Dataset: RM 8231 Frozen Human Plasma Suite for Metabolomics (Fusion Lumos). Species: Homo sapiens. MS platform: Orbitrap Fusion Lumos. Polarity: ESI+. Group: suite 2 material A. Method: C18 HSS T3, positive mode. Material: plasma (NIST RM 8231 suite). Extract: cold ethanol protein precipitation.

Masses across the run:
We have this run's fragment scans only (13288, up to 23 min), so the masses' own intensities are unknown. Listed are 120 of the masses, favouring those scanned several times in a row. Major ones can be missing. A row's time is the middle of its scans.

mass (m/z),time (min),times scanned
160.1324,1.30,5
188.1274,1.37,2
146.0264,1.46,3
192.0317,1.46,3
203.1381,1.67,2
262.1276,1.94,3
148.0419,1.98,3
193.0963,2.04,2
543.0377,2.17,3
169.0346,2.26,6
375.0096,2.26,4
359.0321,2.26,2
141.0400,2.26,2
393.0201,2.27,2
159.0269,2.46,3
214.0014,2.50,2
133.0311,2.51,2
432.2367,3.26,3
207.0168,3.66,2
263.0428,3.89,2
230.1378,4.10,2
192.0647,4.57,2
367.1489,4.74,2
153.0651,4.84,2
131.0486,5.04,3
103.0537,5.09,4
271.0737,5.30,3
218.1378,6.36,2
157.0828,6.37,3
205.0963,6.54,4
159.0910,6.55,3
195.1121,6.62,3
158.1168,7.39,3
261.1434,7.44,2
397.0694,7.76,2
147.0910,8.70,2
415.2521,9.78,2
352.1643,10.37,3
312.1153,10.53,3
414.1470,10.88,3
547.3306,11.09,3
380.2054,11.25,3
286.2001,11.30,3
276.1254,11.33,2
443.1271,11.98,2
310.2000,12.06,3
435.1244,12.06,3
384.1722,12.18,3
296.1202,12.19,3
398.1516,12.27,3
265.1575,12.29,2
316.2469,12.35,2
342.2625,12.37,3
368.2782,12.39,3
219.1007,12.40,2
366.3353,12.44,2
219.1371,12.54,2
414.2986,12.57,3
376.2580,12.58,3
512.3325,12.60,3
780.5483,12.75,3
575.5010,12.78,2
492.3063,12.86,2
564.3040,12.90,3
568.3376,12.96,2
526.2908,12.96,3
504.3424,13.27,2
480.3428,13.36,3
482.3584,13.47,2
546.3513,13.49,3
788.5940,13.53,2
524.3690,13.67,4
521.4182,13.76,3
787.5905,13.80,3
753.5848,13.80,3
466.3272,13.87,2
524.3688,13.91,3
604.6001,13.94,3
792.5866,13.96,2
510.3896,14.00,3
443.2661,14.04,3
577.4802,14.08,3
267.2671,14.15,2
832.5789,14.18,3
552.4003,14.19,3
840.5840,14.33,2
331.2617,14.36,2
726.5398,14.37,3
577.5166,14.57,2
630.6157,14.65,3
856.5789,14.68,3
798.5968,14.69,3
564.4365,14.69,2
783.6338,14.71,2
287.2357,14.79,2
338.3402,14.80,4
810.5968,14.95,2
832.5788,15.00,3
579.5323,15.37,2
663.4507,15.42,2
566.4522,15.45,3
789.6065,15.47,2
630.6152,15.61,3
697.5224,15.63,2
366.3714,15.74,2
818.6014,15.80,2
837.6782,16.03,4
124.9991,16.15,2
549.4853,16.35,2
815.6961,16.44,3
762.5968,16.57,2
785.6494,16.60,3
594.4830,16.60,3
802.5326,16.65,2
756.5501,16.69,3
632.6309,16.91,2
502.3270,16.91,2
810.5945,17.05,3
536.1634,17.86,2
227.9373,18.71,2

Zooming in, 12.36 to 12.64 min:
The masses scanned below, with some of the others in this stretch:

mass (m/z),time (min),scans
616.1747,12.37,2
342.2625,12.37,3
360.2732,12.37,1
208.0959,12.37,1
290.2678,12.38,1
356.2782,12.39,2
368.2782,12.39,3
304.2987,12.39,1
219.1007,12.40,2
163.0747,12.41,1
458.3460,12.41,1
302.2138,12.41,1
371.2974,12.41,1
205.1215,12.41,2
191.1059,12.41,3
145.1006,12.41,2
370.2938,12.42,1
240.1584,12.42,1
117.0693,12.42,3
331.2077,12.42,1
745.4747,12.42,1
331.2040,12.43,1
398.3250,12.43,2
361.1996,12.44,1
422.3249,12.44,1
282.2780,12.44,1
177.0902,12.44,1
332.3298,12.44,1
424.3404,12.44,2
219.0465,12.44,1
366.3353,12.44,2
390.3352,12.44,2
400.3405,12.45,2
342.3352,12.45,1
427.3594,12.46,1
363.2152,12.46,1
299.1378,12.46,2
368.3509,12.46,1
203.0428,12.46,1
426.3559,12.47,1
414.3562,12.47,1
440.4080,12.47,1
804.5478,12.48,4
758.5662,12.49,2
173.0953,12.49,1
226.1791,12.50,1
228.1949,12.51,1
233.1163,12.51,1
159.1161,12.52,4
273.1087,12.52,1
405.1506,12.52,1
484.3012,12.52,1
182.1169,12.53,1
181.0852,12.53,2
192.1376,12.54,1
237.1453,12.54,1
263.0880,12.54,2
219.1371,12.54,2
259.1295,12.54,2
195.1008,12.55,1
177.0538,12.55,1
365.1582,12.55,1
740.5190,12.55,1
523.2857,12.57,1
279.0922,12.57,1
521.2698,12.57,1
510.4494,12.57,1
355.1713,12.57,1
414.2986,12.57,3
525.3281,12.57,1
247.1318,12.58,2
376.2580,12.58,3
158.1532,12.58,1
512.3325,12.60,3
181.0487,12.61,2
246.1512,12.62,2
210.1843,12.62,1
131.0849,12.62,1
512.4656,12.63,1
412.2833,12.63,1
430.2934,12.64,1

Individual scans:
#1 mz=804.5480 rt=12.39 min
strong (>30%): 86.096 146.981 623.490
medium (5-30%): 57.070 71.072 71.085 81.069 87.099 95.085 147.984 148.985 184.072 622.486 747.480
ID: Ion C44H80NNaO8P+, likely [M+Na]+ of C44H80NO8P; structure open. (p = 0.72).
Peak assignments: 57.070: C4H9+; 71.085: C5H11+; 81.069: C6H9+; 86.096: C5H12N+; 95.085: C7H11+; 146.981: C2H5NaO4P+; 622.486: C39H67NaO4+•

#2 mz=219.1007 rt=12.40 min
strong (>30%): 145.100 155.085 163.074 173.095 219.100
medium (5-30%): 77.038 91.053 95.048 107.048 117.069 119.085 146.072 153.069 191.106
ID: Composition C13H15O3+; not identified further. (p = 1.00). Likely class: Phenylpropanoic acids.
Peak assignments: 77.038: C6H5+; 91.053: C7H7+; 95.048: C6H7O+; 107.048: C7H7O+; 117.069: C9H9+; 119.085: C9H11+; 145.100: C11H13+ (loss of C2H2O3); 153.069: C12H9+; 155.085: C12H11+ (loss of CH2O2 + H2O); 163.074: C10H11O2+ (loss of C3H4O); 173.095: C12H13O+ (loss of CH2O2); 191.106: C12H15O2+ (loss of CO); 219.100: precursor

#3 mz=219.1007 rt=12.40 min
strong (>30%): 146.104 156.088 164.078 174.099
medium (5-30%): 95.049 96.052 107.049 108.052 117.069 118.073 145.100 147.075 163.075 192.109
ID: Composition C13H15O3+; not identified further. This scan alone may not settle the call. Much of the strong signal is not assigned to this ion.

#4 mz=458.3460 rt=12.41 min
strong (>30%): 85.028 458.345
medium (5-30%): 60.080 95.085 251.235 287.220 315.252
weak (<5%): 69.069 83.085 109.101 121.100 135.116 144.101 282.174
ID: CAR 18:1;O2, C25H47NO6, [M+H]+; acylcarnitine by its class-specific fragments.
Peak assignments: 60.080: C3H10N+; 69.069: C5H9+; 85.028: C4H5O2+; 95.085: C7H11+; 109.101: C8H13+; 135.116: C10H15+; 251.235: C17H31O+; 287.220: C16H31O4+; 315.252: C18H35O4+; 458.345: precursor

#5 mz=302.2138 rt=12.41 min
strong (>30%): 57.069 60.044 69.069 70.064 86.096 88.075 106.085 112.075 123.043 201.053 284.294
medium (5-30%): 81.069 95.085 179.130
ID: By mass alone: 112.075 C6H10NO+, 106.085 C4H12NO2+, 95.085 C7H11+, 88.075 C4H10NO+, 86.096 C5H12N+, 81.069 C6H9+, 70.064 C4H8N+, 69.069 C5H9+, 60.044 C2H6NO+, 57.069 C4H9+. Possible markers: 86.096 (leucine or isoleucine immonium), 70.064 (proline immonium).

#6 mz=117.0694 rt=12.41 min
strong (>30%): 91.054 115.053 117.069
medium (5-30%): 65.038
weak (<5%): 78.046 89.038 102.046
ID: Composition C9H9+; not identified further.

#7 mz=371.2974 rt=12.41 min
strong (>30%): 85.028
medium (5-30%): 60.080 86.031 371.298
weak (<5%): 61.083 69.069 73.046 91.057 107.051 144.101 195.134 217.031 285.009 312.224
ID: Likely the lipid CAR 14:1 (C21H40NO4, [M]+). What was isolated is the M+1 isotope of that ion. (p = 0.80)

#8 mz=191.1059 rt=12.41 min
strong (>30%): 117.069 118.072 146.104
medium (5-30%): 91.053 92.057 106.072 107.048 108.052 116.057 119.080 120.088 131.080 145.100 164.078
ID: Ion formula probably C12H15O2+. May be an in-source fragment. Much of the strong signal is not assigned to this ion.

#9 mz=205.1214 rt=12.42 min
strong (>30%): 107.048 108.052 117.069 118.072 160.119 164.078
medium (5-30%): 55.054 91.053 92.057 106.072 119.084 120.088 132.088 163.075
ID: Ion formula probably C13H17O2+. Much of the strong signal is not assigned to this ion.

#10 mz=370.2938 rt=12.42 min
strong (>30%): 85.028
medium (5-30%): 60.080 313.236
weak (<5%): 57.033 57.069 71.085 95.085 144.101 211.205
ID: Composition C21H40NO4+; not identified further. (p = 1.00).
Peak assignments: 60.080: C3H10N+; 85.028: C4H5O2+

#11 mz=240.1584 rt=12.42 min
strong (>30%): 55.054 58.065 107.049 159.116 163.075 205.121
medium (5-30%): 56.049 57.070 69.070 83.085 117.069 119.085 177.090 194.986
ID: Composition C13H22NO3+; not identified further. (p = 1.00).
Peak assignments: 55.054: C4H7+; 57.070: C4H9+; 69.070: C5H9+; 83.085: C6H11+; 107.049: C7H7O+; 117.069: C9H9+; 119.085: C9H11+; 159.116: C12H15+; 163.075: C10H11O2+; 177.090: C11H13O2+; 205.121: C13H17O2+ (loss of H2O + NH3)

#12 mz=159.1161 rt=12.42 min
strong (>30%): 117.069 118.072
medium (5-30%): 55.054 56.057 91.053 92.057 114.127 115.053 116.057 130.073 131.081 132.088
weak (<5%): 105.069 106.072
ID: Composition C12H15+; not identified further. This scan alone may not settle the call. Much of the strong signal is not assigned to this ion.

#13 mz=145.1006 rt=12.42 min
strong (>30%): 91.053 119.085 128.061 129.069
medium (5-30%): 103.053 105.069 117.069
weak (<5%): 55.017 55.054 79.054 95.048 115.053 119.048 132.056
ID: Composition C11H13+; not identified further. (p = 1.00).
Peak assignments: 79.054: C6H7+ (loss of C5H6); 91.053: C7H7+ (loss of C4H6); 103.053: C8H7+ (loss of C3H6); 105.069: C8H9+ (loss of C3H4); 117.069: C9H9+ (loss of C2H4); 119.085: C9H11+ (loss of C2H2); 129.069: C10H9+ (loss of CH4)

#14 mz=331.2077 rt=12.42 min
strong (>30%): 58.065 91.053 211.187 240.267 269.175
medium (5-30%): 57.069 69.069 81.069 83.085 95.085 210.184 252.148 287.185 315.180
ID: Composition C15H32NaO6+; not identified further. Another ion of the same compound would help confirm this.

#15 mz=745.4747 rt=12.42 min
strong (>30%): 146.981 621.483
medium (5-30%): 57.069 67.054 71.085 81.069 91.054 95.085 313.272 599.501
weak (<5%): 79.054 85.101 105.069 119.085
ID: Ion formula probably C41H71NaO8P+. Another ion of the same compound would help confirm this. (p = 0.78).
Peak assignments: 57.069: C4H9+; 67.054: C5H7+; 71.085: C5H11+; 79.054: C6H7+; 81.069: C6H9+; 85.101: C6H13+; 91.054: C7H7+; 95.085: C7H11+; 105.069: C8H9+; 119.085: C9H11+; 146.981: C2H5NaO4P+; 313.272: C19H37O3+; 599.501: C39H67O4+

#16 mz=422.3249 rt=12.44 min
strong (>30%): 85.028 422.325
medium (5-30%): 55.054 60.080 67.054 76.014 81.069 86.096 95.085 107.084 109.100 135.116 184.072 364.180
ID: Comes out with scan 4, and together they fit one molecule, C25H47NO6, as [M+H]+ there and [M+H-2H2O]+ here. So this ion is probably C25H44NO4+.
Peak assignments: 55.054: C4H7+; 60.080: C3H10N+; 67.054: C5H7+; 81.069: C6H9+; 85.028: C4H5O2+; 86.096: C5H12N+; 95.085: C7H11+; 107.084: C8H11+; 109.100: C8H13+; 135.116: C10H15+; 422.325: precursor

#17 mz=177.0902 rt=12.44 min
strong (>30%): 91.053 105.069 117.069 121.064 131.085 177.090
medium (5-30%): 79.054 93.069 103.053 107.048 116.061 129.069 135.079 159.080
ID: Composition C11H13O2+; not identified further. May be an in-source fragment. (p = 1.00).
Peak assignments: 79.054: C6H7+ (loss of C5H6O2); 91.053: C7H7+ (loss of C4H6O2); 93.069: C7H9+ (loss of C4H4O2); 103.053: C8H7+ (loss of C3H6O2); 105.069: C8H9+ (loss of C3H4O2); 107.048: C7H7O+ (loss of C4H6O); 116.061: C9H8+•; 117.069: C9H9+ (loss of C2H4O2); 121.064: C8H9O+ (loss of C3H4O); 129.069: C10H9+ (loss of CH4O2); 131.085: C10H11+ (loss of CH2O2); 135.079: C9H11O+ (loss of C2H2O); 159.080: C11H11O+ (loss of H2O); 177.090: precursor

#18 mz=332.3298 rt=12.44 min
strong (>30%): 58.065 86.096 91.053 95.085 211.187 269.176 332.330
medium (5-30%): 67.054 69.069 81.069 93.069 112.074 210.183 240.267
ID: Composition C23H42N+; not identified further. (p = 0.98).
Peak assignments: 58.065: C3H8N+; 67.054: C5H7+; 69.069: C5H9+; 81.069: C6H9+; 86.096: C5H12N+; 91.053: C7H7+; 93.069: C7H9+; 95.085: C7H11+; 240.267: C16H34N+ (loss of C7H8); 332.330: precursor

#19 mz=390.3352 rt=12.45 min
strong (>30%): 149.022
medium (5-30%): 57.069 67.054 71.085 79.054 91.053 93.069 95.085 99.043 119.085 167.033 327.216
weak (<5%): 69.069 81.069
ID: Ion formula probably C25H44NO2+. Much of the strong signal is not assigned to this ion.

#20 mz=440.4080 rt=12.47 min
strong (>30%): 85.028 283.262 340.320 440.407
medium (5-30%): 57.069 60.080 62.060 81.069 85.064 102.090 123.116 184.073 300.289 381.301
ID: Ion C27H54NO3+, likely [M+H]+ of C27H53NO3; structure open. (p = 0.94).
Peak assignments: 57.069: C4H9+; 60.080: C3H10N+; 62.060: C2H8NO+; 81.069: C6H9+; 85.028: C4H5O2+; 85.064: C5H9O+; 102.090: C5H12NO+; 123.116: C9H15+; 283.262: C18H35O2+; 340.320: C21H42NO2+; 440.407: precursor
Possible structures for C27H53NO3 [M+H]+ (probability): CCCCCCCCCCCCCCCC(=O)OCCN1C(C)(C)CC(O)CC1(C)C (in silico) 20%; none of these 80%

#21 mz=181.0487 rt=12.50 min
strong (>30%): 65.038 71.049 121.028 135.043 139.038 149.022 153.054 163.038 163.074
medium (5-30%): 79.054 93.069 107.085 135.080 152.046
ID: Composition C9H9O4+; not identified further. (p = 1.00).
Peak assignments: 65.038: C5H5+; 79.054: C6H7+; 93.069: C7H9+ (loss of C2O4); 121.028: C7H5O2+ (loss of C2H4O2); 135.043: C8H7O2+ (loss of CH2O2); 139.038: C7H7O3+ (loss of C2H2O); 149.022: C8H5O3+ (loss of CH4O); 152.046: C8H8O3+•; 153.054: C8H9O3+ (loss of CO); 163.038: C9H7O3+ (loss of H2O)

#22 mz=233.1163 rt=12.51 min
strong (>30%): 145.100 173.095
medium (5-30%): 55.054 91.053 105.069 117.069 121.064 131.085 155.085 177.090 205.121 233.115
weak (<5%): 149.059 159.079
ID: Composition C14H17O3+; not identified further. (p = 1.00).
Peak assignments: 55.054: C4H7+; 91.053: C7H7+; 105.069: C8H9+; 117.069: C9H9+; 121.064: C8H9O+; 131.085: C10H11+; 145.100: C11H13+ (loss of C3H4O3); 149.059: C9H9O2+ (loss of C5H8O); 155.085: C12H11+ (loss of C2H6O3); 159.079: C11H11O+ (loss of C3H6O2); 173.095: C12H13O+ (loss of C2H4O2); 177.090: C11H13O2+ (loss of C3H4O); 205.121: C13H17O2+ (loss of CO); 233.115: precursor

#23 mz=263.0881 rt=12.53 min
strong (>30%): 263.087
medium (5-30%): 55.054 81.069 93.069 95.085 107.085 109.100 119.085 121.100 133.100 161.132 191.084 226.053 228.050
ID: Ion C12H16NaO5+, likely [M+Na]+ of C12H16O5; structure open. (p = 0.94).
Peak assignments: 55.054: C4H7+; 81.069: C6H9+; 93.069: C7H9+; 95.085: C7H11+; 107.085: C8H11+; 109.100: C8H13+; 119.085: C9H11+; 121.100: C9H13+; 133.100: C10H13+; 263.087: precursor
Possible structures for C12H16O5 [M+Na]+ (probability): CMPF, CCCc1oc(CCC(=O)O)c(C(=O)O)c1C 27%; 2-carboxyethyl-5-furanpentanoic acid, O=C(O)CCCCc1ccc(CCC(=O)O)o1 8%; CCCC1CC2=C(C(O)O1)C(O)C1OC1C2=O 5%; none of these 60%

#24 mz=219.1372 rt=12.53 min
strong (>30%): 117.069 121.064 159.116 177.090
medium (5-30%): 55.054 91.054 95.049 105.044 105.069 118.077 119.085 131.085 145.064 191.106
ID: Composition C14H19O2+; not identified further. (p = 1.00).
Peak assignments: 55.054: C4H7+; 91.054: C7H7+; 95.049: C6H7O+; 105.069: C8H9+; 117.069: C9H9+; 119.085: C9H11+; 121.064: C8H9O+ (loss of C6H10O); 131.085: C10H11+ (loss of C4H8O2); 145.064: C10H9O+ (loss of C4H10O); 159.116: C12H15+ (loss of C2H4O2); 177.090: C11H13O2+ (loss of C3H6); 191.106: C12H15O2+ (loss of C2H4)

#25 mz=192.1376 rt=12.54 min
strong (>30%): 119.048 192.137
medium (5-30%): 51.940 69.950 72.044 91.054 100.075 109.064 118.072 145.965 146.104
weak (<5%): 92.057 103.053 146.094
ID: Composition C12H18NO+; not identified further. (p = 1.00). Likely class: Benzene and substituted derivatives.
Peak assignments: 72.044: C3H6NO+; 91.054: C7H7+; 100.075: C5H10NO+ (loss of C7H8); 103.053: C8H7+ (loss of C4H11NO); 109.064: C7H9O+ (loss of C5H9N); 119.048: C8H7O+ (loss of C4H11N); 192.137: precursor

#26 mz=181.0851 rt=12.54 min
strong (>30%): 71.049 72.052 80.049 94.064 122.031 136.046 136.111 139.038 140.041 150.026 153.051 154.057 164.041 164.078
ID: Ion formula probably C10H13O3+. This scan alone may not settle the call. Much of the strong signal is not assigned to this ion.

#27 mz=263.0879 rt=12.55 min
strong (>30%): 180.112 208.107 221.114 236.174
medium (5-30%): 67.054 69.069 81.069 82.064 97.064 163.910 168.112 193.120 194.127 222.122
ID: Composition C12H16NaO5+; not identified further. This scan alone may not settle the call. Much of the strong signal is not assigned to this ion.

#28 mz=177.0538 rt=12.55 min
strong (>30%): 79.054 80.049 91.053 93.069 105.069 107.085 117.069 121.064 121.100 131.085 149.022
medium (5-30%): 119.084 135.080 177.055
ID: Composition C10H9O3+; not identified further. (p = 1.00).
Peak assignments: 79.054: C6H7+ (loss of C4H2O3); 91.053: C7H7+ (loss of C3H2O3); 93.069: C7H9+ (loss of C3O3); 105.069: C8H9+ (loss of C2O3); 121.064: C8H9O+ (loss of C2O2); 149.022: C8H5O3+ (loss of C2H4); 177.055: precursor

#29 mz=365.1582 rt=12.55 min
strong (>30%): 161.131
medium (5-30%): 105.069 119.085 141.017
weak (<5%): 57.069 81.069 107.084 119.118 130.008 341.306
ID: Ion C19H25O7+, likely [M+H]+ of C19H24O7; structure open. (p = 0.75).
Peak assignments: 57.069: C4H9+; 105.069: C8H9+; 119.085: C9H11+; 141.017: C6H5O4+; 161.131: C12H17+
Possible structures (probability): CC(C)Cc1ccc(C(C)C(=O)OCC(O)C2OC(=O)C(O)=C2O)cc1 as [M+H]+ 25%; CC(C)Cc1ccc(C(C)C(=O)OC2OC(C(=O)O)C(O)C(O)C2O)cc1 as [M+H-H2O]+ 18%; CC(C)Cc1ccc(C(C)C(=O)OC2C(=O)C(=O)OC2C(O)CO)cc1 as [M+H]+ 7%; none of these 50%

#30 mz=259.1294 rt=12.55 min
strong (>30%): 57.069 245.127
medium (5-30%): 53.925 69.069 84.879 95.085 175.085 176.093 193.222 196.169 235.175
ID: Ion formula probably C14H20NaO3+. Another ion of the same compound would help confirm this.

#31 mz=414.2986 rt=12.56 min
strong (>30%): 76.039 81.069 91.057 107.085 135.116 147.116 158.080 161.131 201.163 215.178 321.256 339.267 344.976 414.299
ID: Composition C26H40NO3+; not identified further. (p = 1.00). Likely class: Steroids and steroid derivatives.
Peak assignments: 76.039: C2H6NO2+; 81.069: C6H9+; 107.085: C8H11+; 135.116: C10H15+; 147.116: C11H15+; 158.080: C7H12NO3+; 161.131: C12H17+; 201.163: C15H21+; 215.178: C16H23+; 321.256: C24H33+ (loss of C2H7NO3); 339.267: C24H35O+ (loss of C2H5NO2); 414.299: precursor

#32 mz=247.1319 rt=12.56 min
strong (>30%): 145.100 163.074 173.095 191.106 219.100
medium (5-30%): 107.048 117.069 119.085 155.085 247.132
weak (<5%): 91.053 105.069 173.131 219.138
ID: Composition C15H19O3+; not identified further. (p = 1.00).
Peak assignments: 91.053: C7H7+; 107.048: C7H7O+; 117.069: C9H9+; 119.085: C9H11+; 145.100: C11H13+; 155.085: C12H11+ (loss of C3H8O3); 163.074: C10H11O2+ (loss of C5H8O); 173.095: C12H13O+ (loss of C3H6O2); 173.131: C13H17+ (loss of C2H2O3); 191.106: C12H15O2+ (loss of C3H4O); 219.100: C13H15O3+ (loss of C2H4); 247.132: precursor

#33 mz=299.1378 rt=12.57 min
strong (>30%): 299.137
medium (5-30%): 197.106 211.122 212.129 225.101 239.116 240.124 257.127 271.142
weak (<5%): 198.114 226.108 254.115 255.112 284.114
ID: Ion C17H19N2O3+, likely [M+H]+ of C17H18N2O3; structure open. (p = 0.80).
Peak assignments: 197.106: C13H13N2+; 198.114: C13H14N2+•; 211.122: C14H15N2+ (loss of C3H4O3); 212.129: C14H16N2+•; 225.101: C14H13N2O+ (loss of C3H6O2); 226.108: C14H14N2O+•; 239.116: C15H15N2O+ (loss of C2H4O2); 240.124: C15H16N2O+•; 254.115: C16H16NO2+ (loss of CH3NO); 255.112: C15H15N2O2+ (loss of C2H4O); 257.127: C15H17N2O2+ (loss of C2H2O); 271.142: C16H19N2O2+ (loss of CO); 284.114: C16H16N2O3+•; 299.137: precursor

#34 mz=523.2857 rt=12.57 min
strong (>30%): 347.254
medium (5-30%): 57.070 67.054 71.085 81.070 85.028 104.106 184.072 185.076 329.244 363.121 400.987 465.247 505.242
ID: Ion C26H44NaO9+, likely [M+Na]+ of C26H44O9; structure open. (p = 0.93).
Peak assignments: 57.070: C4H9+; 67.054: C5H7+; 71.085: C5H11+; 81.070: C6H9+; 85.028: C4H5O2+; 329.244: C22H33O2+; 347.254: C20H36NaO3+

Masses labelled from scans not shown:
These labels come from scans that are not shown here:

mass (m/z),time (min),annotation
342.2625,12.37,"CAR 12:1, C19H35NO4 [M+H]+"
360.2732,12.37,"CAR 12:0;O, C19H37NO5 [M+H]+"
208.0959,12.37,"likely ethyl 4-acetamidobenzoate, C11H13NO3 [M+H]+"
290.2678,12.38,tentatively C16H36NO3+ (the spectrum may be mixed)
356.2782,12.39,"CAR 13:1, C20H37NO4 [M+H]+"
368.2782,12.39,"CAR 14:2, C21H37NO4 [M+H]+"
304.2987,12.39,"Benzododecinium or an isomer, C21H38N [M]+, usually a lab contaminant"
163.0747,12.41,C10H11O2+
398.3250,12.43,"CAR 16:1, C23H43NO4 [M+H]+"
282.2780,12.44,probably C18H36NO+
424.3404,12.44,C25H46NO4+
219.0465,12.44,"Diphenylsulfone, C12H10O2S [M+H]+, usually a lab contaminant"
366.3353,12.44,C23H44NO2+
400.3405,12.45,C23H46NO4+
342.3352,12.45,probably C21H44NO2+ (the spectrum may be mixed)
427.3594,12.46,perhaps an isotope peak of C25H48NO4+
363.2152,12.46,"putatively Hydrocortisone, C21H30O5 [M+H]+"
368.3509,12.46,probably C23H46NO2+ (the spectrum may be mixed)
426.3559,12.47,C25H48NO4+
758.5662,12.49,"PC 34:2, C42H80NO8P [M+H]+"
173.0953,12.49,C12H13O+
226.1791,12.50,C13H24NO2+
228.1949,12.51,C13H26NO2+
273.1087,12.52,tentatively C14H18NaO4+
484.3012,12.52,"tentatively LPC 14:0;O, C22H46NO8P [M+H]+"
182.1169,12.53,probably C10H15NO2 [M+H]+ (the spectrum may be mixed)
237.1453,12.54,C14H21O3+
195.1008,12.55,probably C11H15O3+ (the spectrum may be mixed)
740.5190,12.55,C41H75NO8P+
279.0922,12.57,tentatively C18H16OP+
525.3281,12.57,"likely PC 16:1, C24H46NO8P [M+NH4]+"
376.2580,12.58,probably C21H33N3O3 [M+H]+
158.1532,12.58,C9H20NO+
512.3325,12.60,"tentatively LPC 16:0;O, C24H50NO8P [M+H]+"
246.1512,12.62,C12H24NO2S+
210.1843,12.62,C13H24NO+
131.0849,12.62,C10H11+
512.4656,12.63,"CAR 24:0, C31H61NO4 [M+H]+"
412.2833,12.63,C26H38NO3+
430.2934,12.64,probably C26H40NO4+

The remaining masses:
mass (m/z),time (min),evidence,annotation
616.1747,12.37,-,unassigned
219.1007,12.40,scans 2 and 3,C13H15O3+
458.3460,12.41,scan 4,"CAR 18:1;O2, C25H47NO6 [M+H]+"
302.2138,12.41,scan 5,unassigned
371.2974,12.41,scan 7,perhaps an isotope peak of C21H40NO4+
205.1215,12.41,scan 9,tentatively C13H17O2+ (the spectrum may be mixed)
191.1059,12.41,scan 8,tentatively C12H15O2+ (the spectrum may be mixed)
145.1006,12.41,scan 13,C11H13+
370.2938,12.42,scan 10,C21H40NO4+
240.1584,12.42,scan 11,C13H22NO3+
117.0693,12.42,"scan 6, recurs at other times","probably C9H9+ (perhaps background, or a peak's tail)"
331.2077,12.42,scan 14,probably C15H32NaO6+
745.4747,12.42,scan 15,tentatively C41H71NaO8P+
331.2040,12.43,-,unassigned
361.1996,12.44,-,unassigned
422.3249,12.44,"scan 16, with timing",probably [M+H-2H2O]+ of the molecule that gives 458.3460 (CAR 18:1;O2)
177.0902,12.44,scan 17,C11H13O2+
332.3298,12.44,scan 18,C23H42N+
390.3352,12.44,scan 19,tentatively C25H44NO2+ (the spectrum may be mixed)
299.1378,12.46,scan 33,probably C17H18N2O3 [M+H]+
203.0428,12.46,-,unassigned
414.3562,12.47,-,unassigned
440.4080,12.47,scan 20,probably C27H53NO3 [M+H]+
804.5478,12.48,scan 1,probably C44H80NO8P [M+Na]+
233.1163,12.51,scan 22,C14H17O3+
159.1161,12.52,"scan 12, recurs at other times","probably C12H15+ (the spectrum may be mixed) (perhaps background, or a peak's tail)"
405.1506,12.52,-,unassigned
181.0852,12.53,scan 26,tentatively C10H13O3+ (the spectrum may be mixed)
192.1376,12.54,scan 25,C12H18NO+
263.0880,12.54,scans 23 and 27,probably C12H16O5 [M+Na]+
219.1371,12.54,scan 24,C14H19O2+
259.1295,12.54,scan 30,tentatively C14H20NaO3+
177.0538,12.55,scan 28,C10H9O3+
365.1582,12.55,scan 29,probably C19H24O7 [M+H]+
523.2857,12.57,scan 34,probably C26H44O9 [M+Na]+
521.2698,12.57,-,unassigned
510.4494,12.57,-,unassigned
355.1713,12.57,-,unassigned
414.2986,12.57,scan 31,C26H40NO3+
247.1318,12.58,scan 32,C15H19O3+
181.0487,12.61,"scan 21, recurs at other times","C9H9O4+ (perhaps background, or a peak's tail)"

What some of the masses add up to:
- At 12.41 min, 2 masses probably come from one molecule, CAR 18:1;O2 (C25H47NO6): 458.3460 [M+H]+ and 422.3249 [M+H-2H2O]+.